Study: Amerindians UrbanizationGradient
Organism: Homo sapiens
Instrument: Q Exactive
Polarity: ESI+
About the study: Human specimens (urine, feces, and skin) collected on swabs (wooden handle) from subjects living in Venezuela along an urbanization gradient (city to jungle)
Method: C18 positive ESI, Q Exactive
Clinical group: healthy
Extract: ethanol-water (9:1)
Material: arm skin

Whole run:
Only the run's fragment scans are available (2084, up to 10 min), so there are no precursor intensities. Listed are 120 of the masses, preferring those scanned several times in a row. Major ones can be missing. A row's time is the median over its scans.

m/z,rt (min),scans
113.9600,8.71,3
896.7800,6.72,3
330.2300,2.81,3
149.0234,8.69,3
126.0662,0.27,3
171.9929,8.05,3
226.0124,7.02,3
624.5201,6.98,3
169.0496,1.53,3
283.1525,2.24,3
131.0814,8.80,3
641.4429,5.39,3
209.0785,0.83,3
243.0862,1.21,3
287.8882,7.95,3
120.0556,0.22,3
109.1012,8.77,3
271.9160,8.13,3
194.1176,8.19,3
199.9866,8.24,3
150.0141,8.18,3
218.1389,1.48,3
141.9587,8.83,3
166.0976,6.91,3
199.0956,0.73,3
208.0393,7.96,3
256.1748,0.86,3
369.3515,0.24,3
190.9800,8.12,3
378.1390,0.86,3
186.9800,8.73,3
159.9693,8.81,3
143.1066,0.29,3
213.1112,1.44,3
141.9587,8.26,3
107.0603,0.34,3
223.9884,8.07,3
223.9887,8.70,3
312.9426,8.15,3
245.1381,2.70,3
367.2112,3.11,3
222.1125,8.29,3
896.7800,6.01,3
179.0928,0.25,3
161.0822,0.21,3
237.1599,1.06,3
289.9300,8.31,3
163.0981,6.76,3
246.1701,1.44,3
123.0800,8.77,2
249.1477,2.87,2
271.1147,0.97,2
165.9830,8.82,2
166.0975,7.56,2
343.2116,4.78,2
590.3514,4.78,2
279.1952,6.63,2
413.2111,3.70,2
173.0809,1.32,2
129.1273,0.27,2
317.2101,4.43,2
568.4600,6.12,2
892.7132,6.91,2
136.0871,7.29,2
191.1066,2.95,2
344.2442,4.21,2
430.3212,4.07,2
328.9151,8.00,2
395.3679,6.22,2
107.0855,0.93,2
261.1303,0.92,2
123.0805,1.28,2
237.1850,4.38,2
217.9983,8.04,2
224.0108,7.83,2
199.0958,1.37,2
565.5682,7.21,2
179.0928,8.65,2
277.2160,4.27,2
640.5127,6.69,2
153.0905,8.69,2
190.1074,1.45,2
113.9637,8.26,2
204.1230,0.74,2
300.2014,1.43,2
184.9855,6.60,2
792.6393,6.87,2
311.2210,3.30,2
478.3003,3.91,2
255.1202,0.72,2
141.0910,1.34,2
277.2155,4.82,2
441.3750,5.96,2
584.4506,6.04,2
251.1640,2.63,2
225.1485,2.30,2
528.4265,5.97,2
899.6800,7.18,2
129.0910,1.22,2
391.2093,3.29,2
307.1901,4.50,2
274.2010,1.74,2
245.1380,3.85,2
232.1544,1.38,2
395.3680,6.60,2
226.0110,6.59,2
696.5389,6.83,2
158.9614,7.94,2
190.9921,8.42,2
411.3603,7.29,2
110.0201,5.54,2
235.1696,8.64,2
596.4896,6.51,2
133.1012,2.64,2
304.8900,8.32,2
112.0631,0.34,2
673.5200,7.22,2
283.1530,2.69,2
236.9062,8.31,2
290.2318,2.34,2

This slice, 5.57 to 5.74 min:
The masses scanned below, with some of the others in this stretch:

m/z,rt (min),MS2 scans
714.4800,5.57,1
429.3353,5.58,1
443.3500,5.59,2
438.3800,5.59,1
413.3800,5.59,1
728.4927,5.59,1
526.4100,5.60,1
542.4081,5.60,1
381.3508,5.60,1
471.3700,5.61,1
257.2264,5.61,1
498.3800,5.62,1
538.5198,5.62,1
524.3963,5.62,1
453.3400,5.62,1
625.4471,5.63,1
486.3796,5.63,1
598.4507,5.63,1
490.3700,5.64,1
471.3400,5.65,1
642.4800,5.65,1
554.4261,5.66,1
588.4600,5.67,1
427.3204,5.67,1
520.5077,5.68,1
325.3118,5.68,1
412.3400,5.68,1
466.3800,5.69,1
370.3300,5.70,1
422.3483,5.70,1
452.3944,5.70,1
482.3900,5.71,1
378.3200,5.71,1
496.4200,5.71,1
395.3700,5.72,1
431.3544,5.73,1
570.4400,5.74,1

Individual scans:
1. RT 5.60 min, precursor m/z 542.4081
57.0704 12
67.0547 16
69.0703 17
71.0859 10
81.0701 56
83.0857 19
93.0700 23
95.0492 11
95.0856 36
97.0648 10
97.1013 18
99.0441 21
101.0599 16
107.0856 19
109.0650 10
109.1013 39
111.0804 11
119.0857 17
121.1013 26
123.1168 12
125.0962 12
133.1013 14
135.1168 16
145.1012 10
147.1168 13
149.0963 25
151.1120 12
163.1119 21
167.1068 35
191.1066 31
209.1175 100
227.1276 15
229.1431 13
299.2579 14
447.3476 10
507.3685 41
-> C30H56NO7+; most likely C30H52O7 as [M+NH4]+. No structure assigned. This scan alone may not settle the call.
Ranked candidates for C30H52O7 [M+NH4]+:
8% Cubensic acid, CCC(C)CC(C=C(C)C(O)C(C)C=CC(O)C(C)C=CC(O)C(C)C=C(C)C(O)C(C)C(=O)O)CO
8% C=CC(C=C(O)C(O)C(C)C=CC(O)C(C)CCC(O)C(C)C=C(C)C(O)C(C)C(=O)O)CC(C)CC
84% something else
Fragment ions:
57.0704 = C4H9+
67.0547 = C5H7+
69.0703 = C5H9+
71.0859 = C5H11+
81.0701 = C6H9+
83.0857 = C6H11+
93.0700 = C7H9+
95.0492 = C6H7O+
95.0856 = C7H11+
97.0648 = C6H9O+
97.1013 = C7H13+
99.0441 = C5H7O2+
101.0599 = C5H9O2+
107.0856 = C8H11+
109.0650 = C7H9O+
109.1013 = C8H13+
111.0804 = C7H11O+
119.0857 = C9H11+
123.1168 = C9H15+
135.1168 = C10H15+
145.1012 = C11H13+
147.1168 = C11H15+
149.0963 = C10H13O+
151.1120 = C10H15O+
163.1119 = C11H15O+
167.1068 = C10H15O2+
191.1066 = C12H15O2+
209.1175 = C12H17O3+
227.1276 = C12H19O4+
229.1431 = C12H21O4+
299.2579 = C18H35O3+
447.3476 = C28H47O4+
507.3685 = C30H51O6+

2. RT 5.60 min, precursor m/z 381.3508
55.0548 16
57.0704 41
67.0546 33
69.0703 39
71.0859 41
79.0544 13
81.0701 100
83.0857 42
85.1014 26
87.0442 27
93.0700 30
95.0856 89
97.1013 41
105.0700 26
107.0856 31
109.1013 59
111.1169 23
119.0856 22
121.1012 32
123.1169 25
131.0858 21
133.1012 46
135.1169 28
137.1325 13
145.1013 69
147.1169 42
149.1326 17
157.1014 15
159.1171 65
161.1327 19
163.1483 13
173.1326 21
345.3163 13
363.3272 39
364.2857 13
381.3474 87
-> Tentative formulas, best first: C28H45+ 0.68. Under C28H45+: assigned product ions: 173.1326 C13H17+, 163.1483 C12H19+, 161.1327 C12H17+, 159.1171 C12H15+, 157.1014 C12H13+, 149.1326 C11H17+, 147.1169 C11H15+, 145.1013 C11H13+, 137.1325 C10H17+, 135.1169 C10H15+, 131.0858 C10H11+, 123.1169 C9H15+, 119.0856 C9H11+, 111.1169 C8H15+, 109.1013 C8H13+, 107.0856 C8H11+, 105.0700 C8H9+, 97.1013 C7H13+, 95.0856 C7H11+, 93.0700 C7H9+, 85.1014 C6H13+, 83.0857 C6H11+, 81.0701 C6H9+, 79.0544 C6H7+, 71.0859 C5H11+, 69.0703 C5H9+, 67.0546 C5H7+, 57.0704 C4H9+, 55.0548 C4H7+.

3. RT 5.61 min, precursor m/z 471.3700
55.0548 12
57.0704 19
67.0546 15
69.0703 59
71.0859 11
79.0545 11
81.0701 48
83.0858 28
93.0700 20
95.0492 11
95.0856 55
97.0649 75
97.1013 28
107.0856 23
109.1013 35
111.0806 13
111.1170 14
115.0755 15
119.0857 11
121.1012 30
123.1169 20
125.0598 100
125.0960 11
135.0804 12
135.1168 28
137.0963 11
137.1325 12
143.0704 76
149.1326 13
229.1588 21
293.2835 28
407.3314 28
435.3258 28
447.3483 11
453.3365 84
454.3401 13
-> Small ions: 149.1326 C11H17+, 137.1325 C10H17+, 137.0963 C9H13O+, 135.1168 C10H15+, 123.1169 C9H15+, 119.0857 C9H11+, 115.0755 C6H11O2+, 111.1170 C8H15+, 111.0806 C7H11O+, 109.1013 C8H13+, 107.0856 C8H11+, 97.1013 C7H13+, 97.0649 C6H9O+, 95.0856 C7H11+, 95.0492 C6H7O+, 93.0700 C7H9+, 83.0858 C6H11+, 81.0701 C6H9+, 79.0545 C6H7+, 71.0859 C5H11+, 69.0703 C5H9+, 67.0546 C5H7+, 57.0704 C4H9+, 55.0548 C4H7+.

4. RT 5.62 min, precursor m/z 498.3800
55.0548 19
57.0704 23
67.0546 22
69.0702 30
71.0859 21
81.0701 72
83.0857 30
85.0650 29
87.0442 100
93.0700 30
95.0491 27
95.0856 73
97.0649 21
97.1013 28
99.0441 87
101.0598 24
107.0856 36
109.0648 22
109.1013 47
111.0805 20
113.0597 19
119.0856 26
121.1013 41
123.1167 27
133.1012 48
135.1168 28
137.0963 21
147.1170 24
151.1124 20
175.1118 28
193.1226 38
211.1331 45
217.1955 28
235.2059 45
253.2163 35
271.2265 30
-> Tentative composition C28H52NO6+. Another ion of the same compound would help confirm this.
Fragment ions:
55.0548 = C4H7+
57.0704 = C4H9+
67.0546 = C5H7+
69.0702 = C5H9+
71.0859 = C5H11+
81.0701 = C6H9+
83.0857 = C6H11+
85.0650 = C5H9O+
87.0442 = C4H7O2+
93.0700 = C7H9+
95.0491 = C6H7O+
95.0856 = C7H11+
97.0649 = C6H9O+
97.1013 = C7H13+
99.0441 = C5H7O2+
101.0598 = C5H9O2+
107.0856 = C8H11+
109.0648 = C7H9O+
109.1013 = C8H13+
111.0805 = C7H11O+
113.0597 = C6H9O2+
119.0856 = C9H11+
123.1167 = C9H15+
135.1168 = C10H15+
137.0963 = C9H13O+
147.1170 = C11H15+
151.1124 = C10H15O+
175.1118 = C12H15O+
193.1226 = C12H17O2+
211.1331 = C12H19O3+
217.1955 = C16H25+
235.2059 = C16H27O+
253.2163 = C16H29O2+
271.2265 = C16H31O3+

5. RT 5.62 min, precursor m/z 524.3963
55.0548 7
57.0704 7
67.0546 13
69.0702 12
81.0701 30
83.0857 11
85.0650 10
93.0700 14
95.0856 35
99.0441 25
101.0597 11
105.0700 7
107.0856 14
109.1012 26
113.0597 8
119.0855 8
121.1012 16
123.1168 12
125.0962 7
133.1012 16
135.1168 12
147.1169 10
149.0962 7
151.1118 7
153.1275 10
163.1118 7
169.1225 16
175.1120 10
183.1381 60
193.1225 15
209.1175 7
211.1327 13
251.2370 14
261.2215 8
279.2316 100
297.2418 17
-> Tentative composition C30H54NO6+. Another ion of the same compound would help confirm this.
Fragment ions:
55.0548 = C4H7+
57.0704 = C4H9+
67.0546 = C5H7+
69.0702 = C5H9+
81.0701 = C6H9+
83.0857 = C6H11+
85.0650 = C5H9O+
93.0700 = C7H9+
95.0856 = C7H11+
99.0441 = C5H7O2+
101.0597 = C5H9O2+
105.0700 = C8H9+
107.0856 = C8H11+
109.1012 = C8H13+
113.0597 = C6H9O2+
119.0855 = C9H11+
123.1168 = C9H15+
135.1168 = C10H15+
147.1169 = C11H15+
149.0962 = C10H13O+
151.1118 = C10H15O+
153.1275 = C10H17O+
163.1118 = C11H15O+
169.1225 = C10H17O2+
175.1120 = C12H15O+
183.1381 = C11H19O2+
193.1225 = C12H17O2+
209.1175 = C12H17O3+
211.1327 = C12H19O3+
251.2370 = C17H31O+
261.2215 = C18H29O+
279.2316 = C18H31O2+
297.2418 = C18H33O3+

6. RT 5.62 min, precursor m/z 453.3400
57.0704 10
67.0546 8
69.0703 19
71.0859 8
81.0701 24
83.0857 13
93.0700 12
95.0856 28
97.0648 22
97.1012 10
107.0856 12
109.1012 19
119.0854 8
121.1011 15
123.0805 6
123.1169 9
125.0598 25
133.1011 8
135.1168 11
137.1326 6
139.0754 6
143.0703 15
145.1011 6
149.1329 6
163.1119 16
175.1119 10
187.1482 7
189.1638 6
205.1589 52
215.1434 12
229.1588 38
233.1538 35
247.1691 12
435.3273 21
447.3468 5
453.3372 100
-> Tentative formulas, best first: C27H49O3S+ 0.71. Under C27H49O3S+: assigned ions: 435.3273 C27H47O2S+, 247.1691 C16H23O2+, 233.1538 C15H21O2+, 229.1588 C16H21O+, 215.1434 C15H19O+, 205.1589 C14H21O+, 189.1638 C14H21+, 187.1482 C14H19+, 175.1119 C12H15O+, 163.1119 C11H15O+, 149.1329 C11H17+, 145.1011 C11H13+, 143.0703 C7H11O3+, 139.0754 C8H11O2+, 137.1326 C10H17+, 135.1168 C10H15+, 125.0598 C7H9O2+, 123.1169 C9H15+, 119.0854 C9H11+, 109.1012 C8H13+, 107.0856 C8H11+, 97.1012 C7H13+, 97.0648 C6H9O+, 95.0856 C7H11+, 93.0700 C7H9+, 83.0857 C6H11+, 81.0701 C6H9+, 71.0859 C5H11+, 69.0703 C5H9+, 67.0546 C5H7+, 57.0704 C4H9+.

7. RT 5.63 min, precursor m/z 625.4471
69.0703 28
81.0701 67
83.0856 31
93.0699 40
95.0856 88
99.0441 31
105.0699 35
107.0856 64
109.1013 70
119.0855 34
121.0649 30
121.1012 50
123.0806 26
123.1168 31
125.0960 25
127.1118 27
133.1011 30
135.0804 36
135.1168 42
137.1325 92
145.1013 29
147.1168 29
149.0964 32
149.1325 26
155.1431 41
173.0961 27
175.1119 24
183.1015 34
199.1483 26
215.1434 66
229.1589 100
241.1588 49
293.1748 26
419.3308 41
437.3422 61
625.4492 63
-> Tentative formulas, best first: C39H61O6+ 0.73. The first would be C39H60O6 as [M+H]+. Under C39H61O6+: fragment formulas: 437.3422 C30H45O2+, 419.3308 C30H43O+, 293.1748 C17H25O4+, 241.1588 C17H21O+, 229.1589 C16H21O+, 215.1434 C15H19O+, 199.1483 C15H19+, 183.1015 C10H15O3+, 175.1119 C12H15O+, 173.0961 C12H13O+, 155.1431 C10H19O+, 149.1325 C11H17+, 149.0964 C10H13O+, 147.1168 C11H15+, 145.1013 C11H13+, 137.1325 C10H17+, 135.1168 C10H15+, 127.1118 C8H15O+, 123.1168 C9H15+, 121.0649 C8H9O+, 119.0855 C9H11+, 109.1013 C8H13+, 107.0856 C8H11+, 105.0699 C8H9+, 99.0441 C5H7O2+, 95.0856 C7H11+, 93.0699 C7H9+, 83.0856 C6H11+, 81.0701 C6H9+, 69.0703 C5H9+.

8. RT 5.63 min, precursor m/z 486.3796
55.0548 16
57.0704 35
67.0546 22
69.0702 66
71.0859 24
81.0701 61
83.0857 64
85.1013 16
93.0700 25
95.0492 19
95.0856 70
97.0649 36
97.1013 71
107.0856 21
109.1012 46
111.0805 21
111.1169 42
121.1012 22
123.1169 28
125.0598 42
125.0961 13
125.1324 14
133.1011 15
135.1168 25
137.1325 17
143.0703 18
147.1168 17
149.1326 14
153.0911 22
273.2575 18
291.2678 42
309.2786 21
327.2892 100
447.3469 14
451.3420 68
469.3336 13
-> Tentative composition C27H52NO6+.
Fragment ions:
55.0548 = C4H7+
57.0704 = C4H9+
67.0546 = C5H7+
69.0702 = C5H9+
71.0859 = C5H11+
81.0701 = C6H9+
83.0857 = C6H11+
85.1013 = C6H13+
93.0700 = C7H9+
95.0492 = C6H7O+
95.0856 = C7H11+
97.0649 = C6H9O+
97.1013 = C7H13+
107.0856 = C8H11+
109.1012 = C8H13+
111.0805 = C7H11O+
111.1169 = C8H15+
123.1169 = C9H15+
125.0598 = C7H9O2+
125.1324 = C9H17+
135.1168 = C10H15+
137.1325 = C10H17+
143.0703 = C7H11O3+
147.1168 = C11H15+
149.1326 = C11H17+
153.0911 = C9H13O2+
291.2678 = C20H35O+
309.2786 = C20H37O2+
327.2892 = C20H39O3+
451.3420 = C27H47O5+

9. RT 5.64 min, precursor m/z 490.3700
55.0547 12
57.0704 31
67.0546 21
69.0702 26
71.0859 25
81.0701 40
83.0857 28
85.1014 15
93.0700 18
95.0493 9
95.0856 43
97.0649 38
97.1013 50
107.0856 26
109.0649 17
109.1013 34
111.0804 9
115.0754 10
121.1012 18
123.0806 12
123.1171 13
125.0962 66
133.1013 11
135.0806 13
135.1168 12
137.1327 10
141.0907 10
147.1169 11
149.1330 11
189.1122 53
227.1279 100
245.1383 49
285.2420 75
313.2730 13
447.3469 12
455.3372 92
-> Tentative composition C26H52NO7+.
Fragment ions:
55.0547 = C4H7+
57.0704 = C4H9+
67.0546 = C5H7+
69.0702 = C5H9+
71.0859 = C5H11+
81.0701 = C6H9+
83.0857 = C6H11+
85.1014 = C6H13+
93.0700 = C7H9+
95.0493 = C6H7O+
95.0856 = C7H11+
97.0649 = C6H9O+
97.1013 = C7H13+
107.0856 = C8H11+
109.0649 = C7H9O+
109.1013 = C8H13+
111.0804 = C7H11O+
115.0754 = C6H11O2+
123.1171 = C9H15+
135.1168 = C10H15+
137.1327 = C10H17+
141.0907 = C8H13O2+
147.1169 = C11H15+
149.1330 = C11H17+
189.1122 = C9H17O4+
227.1279 = C12H19O4+
245.1383 = C12H21O5+
285.2420 = C17H33O3+
313.2730 = C19H37O3+
455.3372 = C26H47O6+

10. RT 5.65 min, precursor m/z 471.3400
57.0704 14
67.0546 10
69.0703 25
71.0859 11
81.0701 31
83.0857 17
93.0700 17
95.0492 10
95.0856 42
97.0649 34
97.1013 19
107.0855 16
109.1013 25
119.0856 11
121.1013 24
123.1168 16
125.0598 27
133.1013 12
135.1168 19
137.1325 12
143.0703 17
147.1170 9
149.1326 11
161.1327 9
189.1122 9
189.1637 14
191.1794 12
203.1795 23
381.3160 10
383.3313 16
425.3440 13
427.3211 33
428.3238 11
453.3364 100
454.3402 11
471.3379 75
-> Small ions: 161.1327 C12H17+, 149.1326 C11H17+, 147.1170 C11H15+, 137.1325 C10H17+, 135.1168 C10H15+, 123.1168 C9H15+, 119.0856 C9H11+, 109.1013 C8H13+, 107.0855 C8H11+, 97.1013 C7H13+, 97.0649 C6H9O+, 95.0856 C7H11+, 93.0700 C7H9+, 83.0857 C6H11+, 81.0701 C6H9+, 71.0859 C5H11+, 69.0703 C5H9+, 67.0546 C5H7+, 57.0704 C4H9+.

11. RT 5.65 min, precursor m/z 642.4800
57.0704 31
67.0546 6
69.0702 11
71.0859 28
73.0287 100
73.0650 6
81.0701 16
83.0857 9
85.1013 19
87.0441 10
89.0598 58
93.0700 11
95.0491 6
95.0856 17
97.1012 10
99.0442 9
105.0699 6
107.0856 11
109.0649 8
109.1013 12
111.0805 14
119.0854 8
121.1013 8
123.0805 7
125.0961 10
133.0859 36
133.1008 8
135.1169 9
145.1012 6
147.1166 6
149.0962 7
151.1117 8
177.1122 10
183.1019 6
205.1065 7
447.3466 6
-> C32H68NO11+; most likely C32H64O11 as [M+NH4]+. No structure assigned. This scan alone may not settle the call.
Ranked candidates for C32H64O11 [M+NH4]+:
12% CCCCCCCCCCCCCOCCOCCOCCOCCOCCOCCOCCOCCOCCOC=O (in silico)
4% CCCCCCCCCCCCCOCCOCCOCCOCCOCCOCCOCCOCCOCCC(=O)O
84% something else
Fragment ions:
57.0704 = C4H9+
67.0546 = C5H7+
69.0702 = C5H9+
71.0859 = C5H11+
73.0287 = C3H5O2+
73.0650 = C4H9O+
81.0701 = C6H9+
83.0857 = C6H11+
85.1013 = C6H13+
87.0441 = C4H7O2+
89.0598 = C4H9O2+
93.0700 = C7H9+
95.0491 = C6H7O+
95.0856 = C7H11+
97.1012 = C7H13+
99.0442 = C5H7O2+
105.0699 = C8H9+
107.0856 = C8H11+
109.0649 = C7H9O+
109.1013 = C8H13+
111.0805 = C7H11O+
119.0854 = C9H11+
135.1169 = C10H15+
145.1012 = C11H13+
147.1166 = C11H15+
149.0962 = C10H13O+
151.1117 = C10H15O+
177.1122 = C8H17O4+
183.1019 = C10H15O3+
205.1065 = C9H17O5+

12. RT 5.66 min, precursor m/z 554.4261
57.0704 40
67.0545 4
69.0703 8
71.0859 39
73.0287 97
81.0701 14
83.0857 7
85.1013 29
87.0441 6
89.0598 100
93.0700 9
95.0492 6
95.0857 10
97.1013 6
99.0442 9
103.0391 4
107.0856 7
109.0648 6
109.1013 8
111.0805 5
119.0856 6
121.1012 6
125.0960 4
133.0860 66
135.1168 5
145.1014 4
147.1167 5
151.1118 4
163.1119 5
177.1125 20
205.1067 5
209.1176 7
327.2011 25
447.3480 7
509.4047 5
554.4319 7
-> C28H60NO9+; most likely C28H56O9 as [M+NH4]+. No structure assigned. This scan alone may not settle the call.
Ranked candidates for C28H56O9 [M+NH4]+:
23% CCCCCCCCCCCCCC(=O)OCCOCCOCCOCCOCCOCCOCCO
77% something else
Fragment ions:
57.0704 = C4H9+
67.0545 = C5H7+
69.0703 = C5H9+
71.0859 = C5H11+
73.0287 = C3H5O2+
81.0701 = C6H9+
83.0857 = C6H11+
85.1013 = C6H13+
87.0441 = C4H7O2+
89.0598 = C4H9O2+
93.0700 = C7H9+
95.0492 = C6H7O+
95.0857 = C7H11+
97.1013 = C7H13+
99.0442 = C5H7O2+
103.0391 = C4H7O3+
107.0856 = C8H11+
109.0648 = C7H9O+
109.1013 = C8H13+
111.0805 = C7H11O+
119.0856 = C9H11+
135.1168 = C10H15+
145.1014 = C11H13+
147.1167 = C11H15+
151.1118 = C10H15O+
163.1119 = C11H15O+
177.1125 = C8H17O4+
205.1067 = C9H17O5+
209.1176 = C12H17O3+
327.2011 = C14H31O8+
509.4047 = C27H57O8+
554.4319 = precursor

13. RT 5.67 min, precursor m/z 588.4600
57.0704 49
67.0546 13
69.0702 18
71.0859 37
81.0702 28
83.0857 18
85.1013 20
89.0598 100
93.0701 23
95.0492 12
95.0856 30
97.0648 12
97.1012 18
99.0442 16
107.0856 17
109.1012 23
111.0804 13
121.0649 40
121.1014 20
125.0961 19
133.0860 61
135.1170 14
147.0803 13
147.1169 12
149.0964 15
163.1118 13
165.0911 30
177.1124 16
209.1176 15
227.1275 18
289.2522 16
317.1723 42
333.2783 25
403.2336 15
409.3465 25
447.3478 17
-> Small ions: 149.0964 C10H13O+, 147.1169 C11H15+, 135.1170 C10H15+, 109.1012 C8H13+, 107.0856 C8H11+, 99.0442 C5H7O2+, 97.1012 C7H13+, 95.0856 C7H11+, 93.0701 C7H9+, 89.0598 C4H9O2+, 85.1013 C6H13+, 83.0857 C6H11+, 81.0702 C6H9+, 71.0859 C5H11+, 69.0702 C5H9+, 67.0546 C5H7+, 57.0704 C4H9+.

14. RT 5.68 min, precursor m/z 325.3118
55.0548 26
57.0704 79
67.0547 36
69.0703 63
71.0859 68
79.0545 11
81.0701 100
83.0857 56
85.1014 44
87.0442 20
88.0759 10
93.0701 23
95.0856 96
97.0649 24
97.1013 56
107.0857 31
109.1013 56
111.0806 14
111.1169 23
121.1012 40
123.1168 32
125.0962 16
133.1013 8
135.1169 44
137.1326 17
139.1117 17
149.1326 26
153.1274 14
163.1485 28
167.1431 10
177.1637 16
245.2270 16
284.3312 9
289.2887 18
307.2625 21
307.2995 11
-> Likely the lipid FA 21:1 (C21H40O2, [M+H]+).
Fragment ions:
55.0548 = C4H7+
57.0704 = C4H9+
67.0547 = C5H7+
69.0703 = C5H9+
71.0859 = C5H11+
79.0545 = C6H7+
81.0701 = C6H9+
83.0857 = C6H11+
85.1014 = C6H13+
87.0442 = C4H7O2+
93.0701 = C7H9+
95.0856 = C7H11+
97.0649 = C6H9O+
97.1013 = C7H13+
107.0857 = C8H11+
109.1013 = C8H13+
111.0806 = C7H11O+
111.1169 = C8H15+
123.1168 = C9H15+
135.1169 = C10H15+
137.1326 = C10H17+
139.1117 = C9H15O+
149.1326 = C11H17+
153.1274 = C10H17O+
163.1485 = C12H19+
167.1431 = C11H19O+
177.1637 = C13H21+
245.2270 = C18H29+
289.2887 = C21H37+
307.2995 = C21H39O+

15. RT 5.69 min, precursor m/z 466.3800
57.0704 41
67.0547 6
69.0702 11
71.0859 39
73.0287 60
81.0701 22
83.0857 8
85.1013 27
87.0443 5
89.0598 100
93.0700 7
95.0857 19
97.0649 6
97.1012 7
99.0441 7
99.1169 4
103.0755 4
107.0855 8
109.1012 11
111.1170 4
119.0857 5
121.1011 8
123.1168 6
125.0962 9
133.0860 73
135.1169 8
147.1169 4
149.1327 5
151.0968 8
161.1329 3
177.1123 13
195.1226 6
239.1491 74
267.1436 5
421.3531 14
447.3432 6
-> Small ions: 135.1169 C10H15+, 123.1168 C9H15+, 109.1012 C8H13+, 107.0855 C8H11+, 97.1012 C7H13+, 97.0649 C6H9O+, 95.0857 C7H11+, 93.0700 C7H9+, 89.0598 C4H9O2+, 87.0443 C4H7O2+, 85.1013 C6H13+, 83.0857 C6H11+, 81.0701 C6H9+, 73.0287 C3H5O2+, 71.0859 C5H11+, 69.0702 C5H9+, 67.0547 C5H7+, 57.0704 C4H9+.

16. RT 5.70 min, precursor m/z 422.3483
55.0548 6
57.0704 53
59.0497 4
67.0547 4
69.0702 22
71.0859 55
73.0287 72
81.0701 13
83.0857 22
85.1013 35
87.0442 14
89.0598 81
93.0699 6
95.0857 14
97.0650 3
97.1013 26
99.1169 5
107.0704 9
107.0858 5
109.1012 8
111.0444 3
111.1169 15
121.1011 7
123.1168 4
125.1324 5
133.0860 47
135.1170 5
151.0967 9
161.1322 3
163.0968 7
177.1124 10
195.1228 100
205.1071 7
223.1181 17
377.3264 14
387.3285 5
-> C22H48NO6+; most likely C22H44O6 as [M+NH4]+. No structure assigned. Class: Carboxylic acids and derivatives. This scan alone may not settle the call.
Ranked candidates for C22H44O6 [M+NH4]+:
16% CCCCCCCCCCCCCOCCOCCOCCOCCOC=O (in silico)
84% something else
Fragment ions:
55.0548 = C4H7+
57.0704 = C4H9+
59.0497 = C3H7O+
67.0547 = C5H7+
69.0702 = C5H9+
71.0859 = C5H11+
73.0287 = C3H5O2+
81.0701 = C6H9+
83.0857 = C6H11+
85.1013 = C6H13+
87.0442 = C4H7O2+
93.0699 = C7H9+
95.0857 = C7H11+
97.1013 = C7H13+
99.1169 = C7H15+
107.0704 = C4H11O3+
107.0858 = C8H11+
109.1012 = C8H13+
111.1169 = C8H15+
125.1324 = C9H17+
135.1170 = C10H15+
151.0967 = C6H15O4+
163.0968 = C7H15O4+
195.1228 = C8H19O5+
205.1071 = C9H17O5+
223.1181 = C9H19O6+
377.3264 = C21H45O5+

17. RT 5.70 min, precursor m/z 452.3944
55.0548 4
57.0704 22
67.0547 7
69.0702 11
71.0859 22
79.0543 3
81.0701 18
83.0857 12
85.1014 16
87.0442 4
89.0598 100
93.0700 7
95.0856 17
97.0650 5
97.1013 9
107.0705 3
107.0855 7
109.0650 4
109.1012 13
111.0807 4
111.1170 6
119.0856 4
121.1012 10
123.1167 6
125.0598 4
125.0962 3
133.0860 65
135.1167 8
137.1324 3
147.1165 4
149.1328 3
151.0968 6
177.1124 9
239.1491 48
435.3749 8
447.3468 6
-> Tentatively CCCCCCCCCCCCCCOCCOCCOCCOCCOCCO or a related isomer (C24H50O6, [M+NH4]+). Class: Organooxygen compounds.
Fragment ions:
57.0704 = C4H9+
67.0547 = C5H7+
69.0702 = C5H9+
71.0859 = C5H11+
81.0701 = C6H9+
83.0857 = C6H11+
85.1014 = C6H13+
87.0442 = C4H7O2+
93.0700 = C7H9+
95.0856 = C7H11+
97.0650 = C6H9O+
97.1013 = C7H13+
107.0855 = C8H11+
109.1012 = C8H13+
111.1170 = C8H15+
119.0856 = C9H11+
123.1167 = C9H15+
125.0598 = C7H9O2+
135.1167 = C10H15+
151.0968 = C6H15O4+
239.1491 = C10H23O6+

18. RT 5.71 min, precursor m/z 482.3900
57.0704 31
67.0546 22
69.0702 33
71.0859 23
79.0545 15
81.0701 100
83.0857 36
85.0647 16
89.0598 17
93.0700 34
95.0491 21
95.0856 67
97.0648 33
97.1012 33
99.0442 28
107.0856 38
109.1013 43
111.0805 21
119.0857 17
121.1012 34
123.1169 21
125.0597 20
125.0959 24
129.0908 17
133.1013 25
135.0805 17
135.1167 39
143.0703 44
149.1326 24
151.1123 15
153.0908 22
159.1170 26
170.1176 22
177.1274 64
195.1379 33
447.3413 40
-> Small ions: 159.1170 C12H15+, 151.1123 C10H15O+, 149.1326 C11H17+, 135.1167 C10H15+, 123.1169 C9H15+, 119.0857 C9H11+, 109.1013 C8H13+, 107.0856 C8H11+, 99.0442 C5H7O2+, 97.1012 C7H13+, 95.0856 C7H11+, 93.0700 C7H9+, 89.0598 C4H9O2+, 83.0857 C6H11+, 81.0701 C6H9+, 79.0545 C6H7+, 71.0859 C5H11+, 69.0702 C5H9+, 67.0546 C5H7+, 57.0704 C4H9+.

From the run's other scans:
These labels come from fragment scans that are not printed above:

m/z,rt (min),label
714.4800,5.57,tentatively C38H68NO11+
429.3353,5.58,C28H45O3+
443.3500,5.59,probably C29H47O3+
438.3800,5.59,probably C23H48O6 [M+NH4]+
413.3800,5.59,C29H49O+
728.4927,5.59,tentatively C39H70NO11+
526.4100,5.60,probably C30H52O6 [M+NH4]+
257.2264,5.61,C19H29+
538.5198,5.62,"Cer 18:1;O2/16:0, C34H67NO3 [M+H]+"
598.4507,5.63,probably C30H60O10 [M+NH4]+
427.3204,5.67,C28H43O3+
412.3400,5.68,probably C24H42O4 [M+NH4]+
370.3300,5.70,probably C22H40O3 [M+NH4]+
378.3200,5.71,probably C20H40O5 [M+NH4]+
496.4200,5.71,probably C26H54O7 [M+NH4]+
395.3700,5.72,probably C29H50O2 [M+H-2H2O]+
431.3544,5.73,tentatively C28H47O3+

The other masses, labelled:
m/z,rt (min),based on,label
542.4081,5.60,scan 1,probably C30H52O7 [M+NH4]+
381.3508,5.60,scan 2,no label
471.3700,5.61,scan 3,no label
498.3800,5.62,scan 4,tentatively C28H52NO6+
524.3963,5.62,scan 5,tentatively C30H54NO6+
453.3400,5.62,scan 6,no label
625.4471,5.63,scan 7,no label
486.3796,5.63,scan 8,tentatively C27H52NO6+
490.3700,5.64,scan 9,tentatively C26H52NO7+
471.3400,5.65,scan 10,no label
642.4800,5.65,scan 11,probably C32H64O11 [M+NH4]+
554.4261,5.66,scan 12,probably C28H56O9 [M+NH4]+
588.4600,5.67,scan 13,no label
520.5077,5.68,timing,probably [M+H-H2O]+ of the molecule that gives 538.5198 (Cer 18:1;O2/16:0)
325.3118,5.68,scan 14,"likely FA 21:1, C21H40O2 [M+H]+"
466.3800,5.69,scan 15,no label
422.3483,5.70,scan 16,probably C22H44O6 [M+NH4]+
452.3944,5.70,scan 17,"tentatively CCCCCCCCCCCCCCOCCOCCOCCOCCOCCO or an isomer, C24H50O6 [M+NH4]+, usually a lab contaminant"
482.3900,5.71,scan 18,no label
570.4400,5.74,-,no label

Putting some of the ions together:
- At 5.62 min, 2 masses probably come from one molecule, Cer 18:1;O2/16:0 (C34H67NO3): 538.5198 [M+H]+ and 520.5077 [M+H-H2O]+.